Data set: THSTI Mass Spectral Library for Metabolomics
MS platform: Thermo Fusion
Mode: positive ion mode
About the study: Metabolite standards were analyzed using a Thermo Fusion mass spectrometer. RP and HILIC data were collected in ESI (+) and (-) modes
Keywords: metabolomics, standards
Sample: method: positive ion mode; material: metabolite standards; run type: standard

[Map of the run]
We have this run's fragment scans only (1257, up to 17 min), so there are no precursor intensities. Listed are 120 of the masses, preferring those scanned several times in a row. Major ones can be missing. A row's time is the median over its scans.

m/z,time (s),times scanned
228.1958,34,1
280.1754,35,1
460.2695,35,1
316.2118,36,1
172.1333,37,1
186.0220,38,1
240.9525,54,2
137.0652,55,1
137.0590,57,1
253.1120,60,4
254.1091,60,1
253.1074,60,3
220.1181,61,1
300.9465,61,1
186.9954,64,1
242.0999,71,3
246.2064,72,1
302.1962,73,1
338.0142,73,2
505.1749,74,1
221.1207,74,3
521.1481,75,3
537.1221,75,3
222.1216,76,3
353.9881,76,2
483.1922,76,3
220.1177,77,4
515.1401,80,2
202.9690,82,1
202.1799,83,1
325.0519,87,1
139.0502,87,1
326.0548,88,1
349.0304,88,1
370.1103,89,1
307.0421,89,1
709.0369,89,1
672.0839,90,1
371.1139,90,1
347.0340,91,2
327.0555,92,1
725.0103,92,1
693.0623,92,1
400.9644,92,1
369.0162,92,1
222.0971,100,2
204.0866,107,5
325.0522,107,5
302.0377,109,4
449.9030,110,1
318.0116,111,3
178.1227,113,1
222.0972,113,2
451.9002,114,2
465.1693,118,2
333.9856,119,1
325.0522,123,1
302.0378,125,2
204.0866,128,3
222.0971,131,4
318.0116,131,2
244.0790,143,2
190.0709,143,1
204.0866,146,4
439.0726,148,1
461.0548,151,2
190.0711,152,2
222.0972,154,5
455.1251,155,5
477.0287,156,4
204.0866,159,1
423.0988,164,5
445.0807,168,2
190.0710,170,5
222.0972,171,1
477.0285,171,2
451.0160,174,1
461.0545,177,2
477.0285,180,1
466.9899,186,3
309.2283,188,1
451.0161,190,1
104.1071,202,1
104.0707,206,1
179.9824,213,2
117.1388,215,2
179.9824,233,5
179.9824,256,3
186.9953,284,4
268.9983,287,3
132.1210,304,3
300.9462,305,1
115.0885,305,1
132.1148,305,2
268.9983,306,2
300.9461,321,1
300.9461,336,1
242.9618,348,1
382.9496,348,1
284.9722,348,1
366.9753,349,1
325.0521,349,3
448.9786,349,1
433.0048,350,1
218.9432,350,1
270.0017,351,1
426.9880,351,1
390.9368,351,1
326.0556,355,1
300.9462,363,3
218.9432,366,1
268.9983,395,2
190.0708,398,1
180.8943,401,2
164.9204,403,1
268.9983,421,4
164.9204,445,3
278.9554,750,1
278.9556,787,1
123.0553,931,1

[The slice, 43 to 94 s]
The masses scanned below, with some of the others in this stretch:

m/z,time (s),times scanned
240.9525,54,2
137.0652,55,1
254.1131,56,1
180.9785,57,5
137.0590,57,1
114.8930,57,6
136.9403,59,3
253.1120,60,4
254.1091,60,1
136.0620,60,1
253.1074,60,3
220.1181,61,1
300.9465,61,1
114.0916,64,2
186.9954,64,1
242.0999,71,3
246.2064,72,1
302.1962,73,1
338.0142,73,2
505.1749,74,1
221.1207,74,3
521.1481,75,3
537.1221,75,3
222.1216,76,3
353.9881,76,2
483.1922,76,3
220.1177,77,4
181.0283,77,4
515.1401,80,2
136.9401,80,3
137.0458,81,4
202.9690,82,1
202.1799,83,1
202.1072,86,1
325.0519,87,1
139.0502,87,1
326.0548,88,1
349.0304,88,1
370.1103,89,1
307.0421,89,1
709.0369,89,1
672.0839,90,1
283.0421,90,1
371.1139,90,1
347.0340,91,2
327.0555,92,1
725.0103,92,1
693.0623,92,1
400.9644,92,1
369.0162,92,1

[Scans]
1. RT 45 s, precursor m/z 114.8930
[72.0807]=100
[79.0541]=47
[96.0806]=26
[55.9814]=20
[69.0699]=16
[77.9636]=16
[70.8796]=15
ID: No annotation.

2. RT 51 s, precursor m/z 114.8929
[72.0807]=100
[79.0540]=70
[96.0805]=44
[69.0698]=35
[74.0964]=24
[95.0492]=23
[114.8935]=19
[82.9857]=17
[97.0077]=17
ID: No confident match or formula.

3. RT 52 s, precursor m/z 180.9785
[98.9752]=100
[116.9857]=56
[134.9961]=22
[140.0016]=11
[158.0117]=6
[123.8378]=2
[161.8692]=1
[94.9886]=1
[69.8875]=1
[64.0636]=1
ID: Reads as inorganic or metal-containing ion. Estimated probability 0.80.

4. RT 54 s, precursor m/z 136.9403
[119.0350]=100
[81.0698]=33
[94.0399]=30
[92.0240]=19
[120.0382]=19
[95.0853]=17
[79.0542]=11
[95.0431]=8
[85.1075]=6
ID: Not annotated.

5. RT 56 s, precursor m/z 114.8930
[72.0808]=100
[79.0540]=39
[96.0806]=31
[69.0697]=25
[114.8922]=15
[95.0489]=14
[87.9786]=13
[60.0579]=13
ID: No confident match or formula.

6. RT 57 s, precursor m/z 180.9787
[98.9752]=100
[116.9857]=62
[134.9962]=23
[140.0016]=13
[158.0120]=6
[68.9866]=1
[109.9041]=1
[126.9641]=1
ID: Reads as inorganic or metal-containing ion. Estimated probability 0.80.

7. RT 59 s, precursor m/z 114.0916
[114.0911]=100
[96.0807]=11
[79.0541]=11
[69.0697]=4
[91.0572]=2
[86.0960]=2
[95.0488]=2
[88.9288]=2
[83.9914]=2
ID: [M+H]+ of C6H11NO; a weak lead is Caprolactam, OC1=NCCCCC1 or something close to it. Estimated probability 0.55.
Peak assignments:
- 69.0697 C5H9+ (loss of CH3NO)
- 79.0541 C6H7+ (loss of H2O + NH3)
- 86.0960 C5H12N+ (loss of CO)
- 96.0807 C6H10N+ (loss of H2O)
- 114.0911 C6H12NO+ (precursor)
Chance of each structure for C6H11NO [M+H]+:
- Caprolactam, OC1=NCCCCC1 0.30
- 2-iminocyclohexan-1-ol, N=C1CCCCC1O 0.06
- 4-aminocyclohex-3-en-1-ol, NC1=CCC(O)CC1 0.05
- Cyclohexanone oxime, ON=C1CCCCC1 0.05
- other 0.54

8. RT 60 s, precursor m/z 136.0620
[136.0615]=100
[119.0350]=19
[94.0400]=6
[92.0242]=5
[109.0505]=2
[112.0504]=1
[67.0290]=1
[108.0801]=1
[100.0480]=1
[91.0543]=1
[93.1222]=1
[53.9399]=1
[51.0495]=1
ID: C5H5N5, seen as [M+H]+. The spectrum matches Adenine, Nc1ncnc2[nH]cnc12 (MSI level 2). Compound class: Organoheterocyclic compounds > Imidazopyrimidines.
Peak assignments:
- 67.0290 C3H3N2+ (loss of C2H3N3)
- 92.0242 C4H2N3+ (loss of CH4N2)
- 94.0400 C4H4N3+ (loss of CH2N2)
- 109.0505 C4H5N4+ (loss of HCN)
- 119.0350 C5H3N4+ (loss of NH3)
- 136.0615 C5H6N5+ (precursor)

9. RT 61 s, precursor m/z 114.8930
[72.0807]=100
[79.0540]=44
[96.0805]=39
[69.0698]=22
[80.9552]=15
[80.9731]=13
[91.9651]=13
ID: Unknown.

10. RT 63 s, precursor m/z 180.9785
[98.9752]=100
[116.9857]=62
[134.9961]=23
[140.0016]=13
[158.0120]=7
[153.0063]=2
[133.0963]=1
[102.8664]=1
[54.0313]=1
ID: Reads as inorganic or metal-containing ion. Estimated probability 0.80.

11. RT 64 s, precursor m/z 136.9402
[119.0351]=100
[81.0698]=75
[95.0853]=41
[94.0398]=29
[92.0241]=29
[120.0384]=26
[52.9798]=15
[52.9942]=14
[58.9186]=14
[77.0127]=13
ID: Unknown.

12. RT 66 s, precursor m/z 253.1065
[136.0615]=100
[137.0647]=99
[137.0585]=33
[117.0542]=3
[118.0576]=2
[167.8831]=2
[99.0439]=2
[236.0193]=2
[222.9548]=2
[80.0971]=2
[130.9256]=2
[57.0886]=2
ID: Tentative composition C13H17O5+. May be an in-source fragment. Much of the strong signal is not assigned to this ion.

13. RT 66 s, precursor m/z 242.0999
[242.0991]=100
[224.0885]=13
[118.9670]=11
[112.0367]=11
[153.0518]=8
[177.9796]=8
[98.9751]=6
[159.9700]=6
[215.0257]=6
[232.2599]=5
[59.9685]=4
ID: [M+Na]+ of C9H17NO5; best candidate, uncertain: pantothenic acid, CC(C)(CO)C(O)C(=O)NCCC(=O)O.

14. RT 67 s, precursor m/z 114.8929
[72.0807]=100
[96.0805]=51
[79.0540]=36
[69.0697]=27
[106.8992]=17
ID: No confident match or formula.

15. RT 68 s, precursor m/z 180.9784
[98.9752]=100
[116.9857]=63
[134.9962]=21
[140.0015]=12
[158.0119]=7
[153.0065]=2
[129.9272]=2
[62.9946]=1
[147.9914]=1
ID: Reads as inorganic or metal-containing ion. Estimated probability 0.80.

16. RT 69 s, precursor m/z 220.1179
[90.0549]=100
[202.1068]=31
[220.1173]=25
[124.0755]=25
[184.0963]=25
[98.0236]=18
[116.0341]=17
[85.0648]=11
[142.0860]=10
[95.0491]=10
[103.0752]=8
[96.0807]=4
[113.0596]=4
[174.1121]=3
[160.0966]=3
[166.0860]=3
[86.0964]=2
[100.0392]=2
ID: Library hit: pantothenic acid; C9H17NO5; [M+H]+; CC(C)(CO)C(O)C(=O)NCCC(=O)O. No standard was run, so an isomer is possible. Compound class: Organooxygen compounds.
Peak assignments:
- 85.0648 C5H9O+
- 86.0964 C5H12N+
- 90.0549 C3H8NO2+
- 95.0491 C6H7O+
- 98.0236 C4H4NO2+
- 100.0392 C4H6NO2+
- 103.0752 C5H11O2+
- 113.0596 C6H9O2+
- 116.0341 C4H6NO3+
- 124.0755 C7H10NO+
- 142.0860 C7H12NO2+ (loss of C2H6O3)
- 160.0966 C7H14NO3+ (loss of C2H4O2)
- 166.0860 C9H12NO2+ (loss of 3 H2O)
- 174.1121 C8H16NO3+ (loss of CH2O2)
- 184.0963 C9H14NO3+ (loss of 2 H2O)
- 202.1068 C9H16NO4+ (loss of H2O)
- 220.1173 C9H18NO5+ (precursor)

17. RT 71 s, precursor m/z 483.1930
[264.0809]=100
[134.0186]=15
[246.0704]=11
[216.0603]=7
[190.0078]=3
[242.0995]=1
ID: Ranked ion formulas (unconfirmed): C19H36N2O8PS+ 0.13.

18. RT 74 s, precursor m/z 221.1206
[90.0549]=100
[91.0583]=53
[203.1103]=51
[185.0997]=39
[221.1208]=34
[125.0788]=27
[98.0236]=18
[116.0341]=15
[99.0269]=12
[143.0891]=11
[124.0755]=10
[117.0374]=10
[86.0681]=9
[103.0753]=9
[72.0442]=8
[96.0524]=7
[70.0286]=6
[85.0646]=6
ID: Composition C9H18NO5+; not identified further. What was isolated is the M+1 isotope of that ion.

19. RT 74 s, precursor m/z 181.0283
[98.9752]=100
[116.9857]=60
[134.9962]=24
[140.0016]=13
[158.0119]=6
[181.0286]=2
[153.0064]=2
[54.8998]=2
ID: Probably not a sample metabolite as such: calcium adduct ion, CaC6H9N2O2+. Estimated probability 0.89.

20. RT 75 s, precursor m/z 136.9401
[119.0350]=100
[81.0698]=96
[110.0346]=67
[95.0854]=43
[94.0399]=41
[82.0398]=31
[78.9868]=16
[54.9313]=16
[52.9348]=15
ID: No annotation.

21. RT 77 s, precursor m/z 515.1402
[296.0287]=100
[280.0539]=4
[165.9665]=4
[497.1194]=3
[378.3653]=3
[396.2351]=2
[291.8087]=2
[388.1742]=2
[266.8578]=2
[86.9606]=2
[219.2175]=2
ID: Ranked ion formulas (unconfirmed): C19H29N2NaO11P+ 0.09.

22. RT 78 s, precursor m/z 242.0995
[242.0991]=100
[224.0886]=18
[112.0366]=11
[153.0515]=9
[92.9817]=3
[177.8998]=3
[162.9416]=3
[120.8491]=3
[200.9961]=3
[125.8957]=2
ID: [M+Na]+ of C9H17NO5, probably pantothenic acid, CC(C)(CO)C(O)C(=O)NCCC(=O)O. Estimated probability 0.82.
Peak assignments:
- 112.0366 C3H7NNaO2+
- 153.0515 C6H10NaO3+ (loss of C3H7NO2)
- 224.0886 C9H15NNaO4+ (loss of H2O)
- 242.0991 C9H17NNaO5+ (precursor)
Chance of each structure for C9H17NO5 [M+Na]+:
- pantothenic acid, CC(C)(CO)C(O)C(=O)NCCC(=O)O 0.82
- other 0.18

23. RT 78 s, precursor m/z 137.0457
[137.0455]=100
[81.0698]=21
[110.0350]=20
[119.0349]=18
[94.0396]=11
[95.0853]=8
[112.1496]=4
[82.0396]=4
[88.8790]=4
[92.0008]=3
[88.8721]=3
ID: [M+H]+ of C5H4N4O; best candidate, uncertain: Hypoxanthine, Oc1ncnc2nc[nH]c12. Estimated probability 0.67. Likely class: Imidazopyrimidines.
Peak assignments:
- 82.0396 C3H4N3+ (loss of C2HNO)
- 92.0008 C4N2O+•
- 94.0396 C4H4N3+ (loss of HNCO)
- 110.0350 C4H4N3O+ (loss of HCN)
- 119.0349 C5H3N4+ (loss of H2O)
- 137.0455 C5H5N4O+ (precursor)
Chance of each structure for C5H4N4O [M+H]+:
- Hypoxanthine, Oc1ncnc2nc[nH]c12 0.67
- Allopurinol, Oc1ncnc2n[nH]cc12 0.07
- other 0.26

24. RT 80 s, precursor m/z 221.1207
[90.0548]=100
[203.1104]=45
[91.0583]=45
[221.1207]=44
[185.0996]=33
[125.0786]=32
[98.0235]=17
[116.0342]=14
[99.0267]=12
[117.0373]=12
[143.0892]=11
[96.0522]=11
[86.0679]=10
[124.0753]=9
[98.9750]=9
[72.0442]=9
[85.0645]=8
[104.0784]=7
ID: Composition C9H18NO5+; not identified further. What was isolated is the M+1 isotope of that ion.

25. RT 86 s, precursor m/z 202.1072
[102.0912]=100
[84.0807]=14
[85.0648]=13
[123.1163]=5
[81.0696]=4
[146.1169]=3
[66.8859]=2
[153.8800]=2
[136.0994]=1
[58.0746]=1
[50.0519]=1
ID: Composition C9H16NO4+; not identified further. Estimated probability 1.00.
Peak assignments:
- 81.0696 C6H9+
- 84.0807 C5H10N+
- 85.0648 C5H9O+
- 102.0912 C5H12NO+

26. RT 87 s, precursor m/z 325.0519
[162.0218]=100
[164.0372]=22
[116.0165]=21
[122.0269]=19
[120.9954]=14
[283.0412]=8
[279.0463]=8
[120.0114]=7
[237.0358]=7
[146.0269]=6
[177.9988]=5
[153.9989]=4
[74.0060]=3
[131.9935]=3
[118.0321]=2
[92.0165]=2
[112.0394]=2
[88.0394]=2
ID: Level 2: N,N'-Diacetyl-L-cystine | C10H16N2O6S2 | [M+H]+ | CC(=O)NC(CSSCC(NC(C)=O)C(=O)O)C(=O)O.
Peak assignments:
- 74.0060 C2H4NS+
- 92.0165 C2H6NOS+
- 116.0165 C4H6NOS+
- 120.0114 C3H6NO2S+
- 120.9954 C3H5O3S+
- 122.0269 C3H8NO2S+
- 146.0269 C5H8NO2S+
- 153.9989 C3H8NO2S2+
- 162.0218 C5H8NO3S+
- 164.0372 C5H10NO3S+
- 177.9988 C5H8NO2S2+
- 237.0358 C7H13N2O3S2+ (loss of C3H4O3)
- 279.0463 C9H15N2O4S2+ (loss of CH2O2)
- 283.0412 C8H15N2O5S2+ (loss of C2H2O)

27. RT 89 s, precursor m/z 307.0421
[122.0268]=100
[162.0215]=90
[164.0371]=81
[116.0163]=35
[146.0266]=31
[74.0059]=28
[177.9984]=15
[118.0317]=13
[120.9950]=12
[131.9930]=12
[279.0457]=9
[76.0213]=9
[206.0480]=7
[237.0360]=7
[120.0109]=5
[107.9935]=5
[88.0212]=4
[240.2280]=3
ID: Comes out with scan 26, and the two masses fit one molecule, C10H16N2O6S2, as [M+H]+ there and [M+H-H2O]+ here. So this ion is probably C10H15N2O5S2+.
Peak assignments:
- 74.0059 C2H4NS+
- 76.0213 C2H6NS+
- 88.0212 C3H6NS+
- 116.0163 C4H6NOS+
- 118.0317 C4H8NOS+
- 120.0109 C3H6NO2S+
- 120.9950 C3H5O3S+
- 122.0268 C3H8NO2S+
- 146.0266 C5H8NO2S+
- 162.0215 C5H8NO3S+
- 164.0371 C5H10NO3S+
- 177.9984 C5H8NO2S2+
- 206.0480 C7H12NO4S+
- 237.0360 C7H13N2O3S2+ (loss of C3H2O2)
- 279.0457 C9H15N2O4S2+ (loss of CO)

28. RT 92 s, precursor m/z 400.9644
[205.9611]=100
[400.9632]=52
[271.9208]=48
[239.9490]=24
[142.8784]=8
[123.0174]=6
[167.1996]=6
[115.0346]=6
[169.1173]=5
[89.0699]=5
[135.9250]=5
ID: Reads as inorganic or metal-containing ion. Estimated probability 0.65.

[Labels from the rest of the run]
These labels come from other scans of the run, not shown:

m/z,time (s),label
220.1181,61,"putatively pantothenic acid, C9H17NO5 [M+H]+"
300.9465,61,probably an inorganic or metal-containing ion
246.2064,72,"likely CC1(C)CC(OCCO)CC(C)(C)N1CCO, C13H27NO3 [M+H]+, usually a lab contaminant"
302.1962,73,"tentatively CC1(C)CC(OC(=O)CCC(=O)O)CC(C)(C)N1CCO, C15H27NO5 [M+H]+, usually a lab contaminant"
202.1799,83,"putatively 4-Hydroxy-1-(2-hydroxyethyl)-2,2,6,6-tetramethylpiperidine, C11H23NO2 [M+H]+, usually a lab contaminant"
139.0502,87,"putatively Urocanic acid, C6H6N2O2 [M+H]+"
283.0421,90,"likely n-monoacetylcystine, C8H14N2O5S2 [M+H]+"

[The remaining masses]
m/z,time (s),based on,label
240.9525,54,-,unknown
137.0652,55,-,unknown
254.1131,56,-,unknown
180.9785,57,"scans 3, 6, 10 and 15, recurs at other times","probably an inorganic or metal-containing ion (perhaps background, or a peak's tail)"
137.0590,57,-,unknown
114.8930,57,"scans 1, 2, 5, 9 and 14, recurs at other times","unknown (perhaps background, or a peak's tail)"
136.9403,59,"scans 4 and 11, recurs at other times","unknown (perhaps background, or a peak's tail)"
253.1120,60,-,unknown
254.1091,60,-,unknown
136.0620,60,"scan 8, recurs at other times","putatively Adenine, C5H5N5 [M+H]+ (perhaps background, or a peak's tail)"
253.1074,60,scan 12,tentatively C13H17O5+ (the spectrum may be mixed)
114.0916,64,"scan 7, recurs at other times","tentatively Caprolactam or an isomer, C6H11NO [M+H]+, usually a lab contaminant (perhaps background, or a peak's tail)"
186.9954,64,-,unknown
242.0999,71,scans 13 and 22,"likely pantothenic acid, C9H17NO5 [M+Na]+"
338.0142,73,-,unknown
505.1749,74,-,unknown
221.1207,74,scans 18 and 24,perhaps an isotope peak of C9H18NO5+
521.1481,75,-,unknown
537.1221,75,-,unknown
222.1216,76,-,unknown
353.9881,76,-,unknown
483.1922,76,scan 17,unknown
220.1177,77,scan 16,"putatively pantothenic acid, C9H17NO5 [M+H]+"
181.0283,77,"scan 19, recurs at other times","probably a calcium adduct ion (perhaps background, or a peak's tail)"
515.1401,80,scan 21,unknown
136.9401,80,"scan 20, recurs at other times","unknown (perhaps background, or a peak's tail)"
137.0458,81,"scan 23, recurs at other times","tentatively Hypoxanthine, C5H4N4O [M+H]+ (perhaps background, or a peak's tail)"
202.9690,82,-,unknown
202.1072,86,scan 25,C9H16NO4+
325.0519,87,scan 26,"putatively N,N'-Diacetyl-L-cystine, C10H16N2O6S2 [M+H]+"
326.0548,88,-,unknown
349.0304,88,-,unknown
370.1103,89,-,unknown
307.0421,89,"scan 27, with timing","probably [M+H-H2O]+ of the molecule that gives 325.0519 (putatively N,N'-Diacetyl-L-cystine)"
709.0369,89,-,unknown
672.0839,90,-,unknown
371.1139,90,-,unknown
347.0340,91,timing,"probably [M+Na]+ of the molecule that gives 325.0519 (putatively N,N'-Diacetyl-L-cystine)"
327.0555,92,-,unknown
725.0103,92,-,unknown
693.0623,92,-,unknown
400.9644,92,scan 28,probably an inorganic or metal-containing ion
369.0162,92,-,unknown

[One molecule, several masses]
- At 87 s, 3 masses probably come from one molecule, putatively N,N'-Diacetyl-L-cystine (C10H16N2O6S2): 325.0519 [M+H]+, 347.0340 [M+Na]+ and 307.0421 [M+H-H2O]+.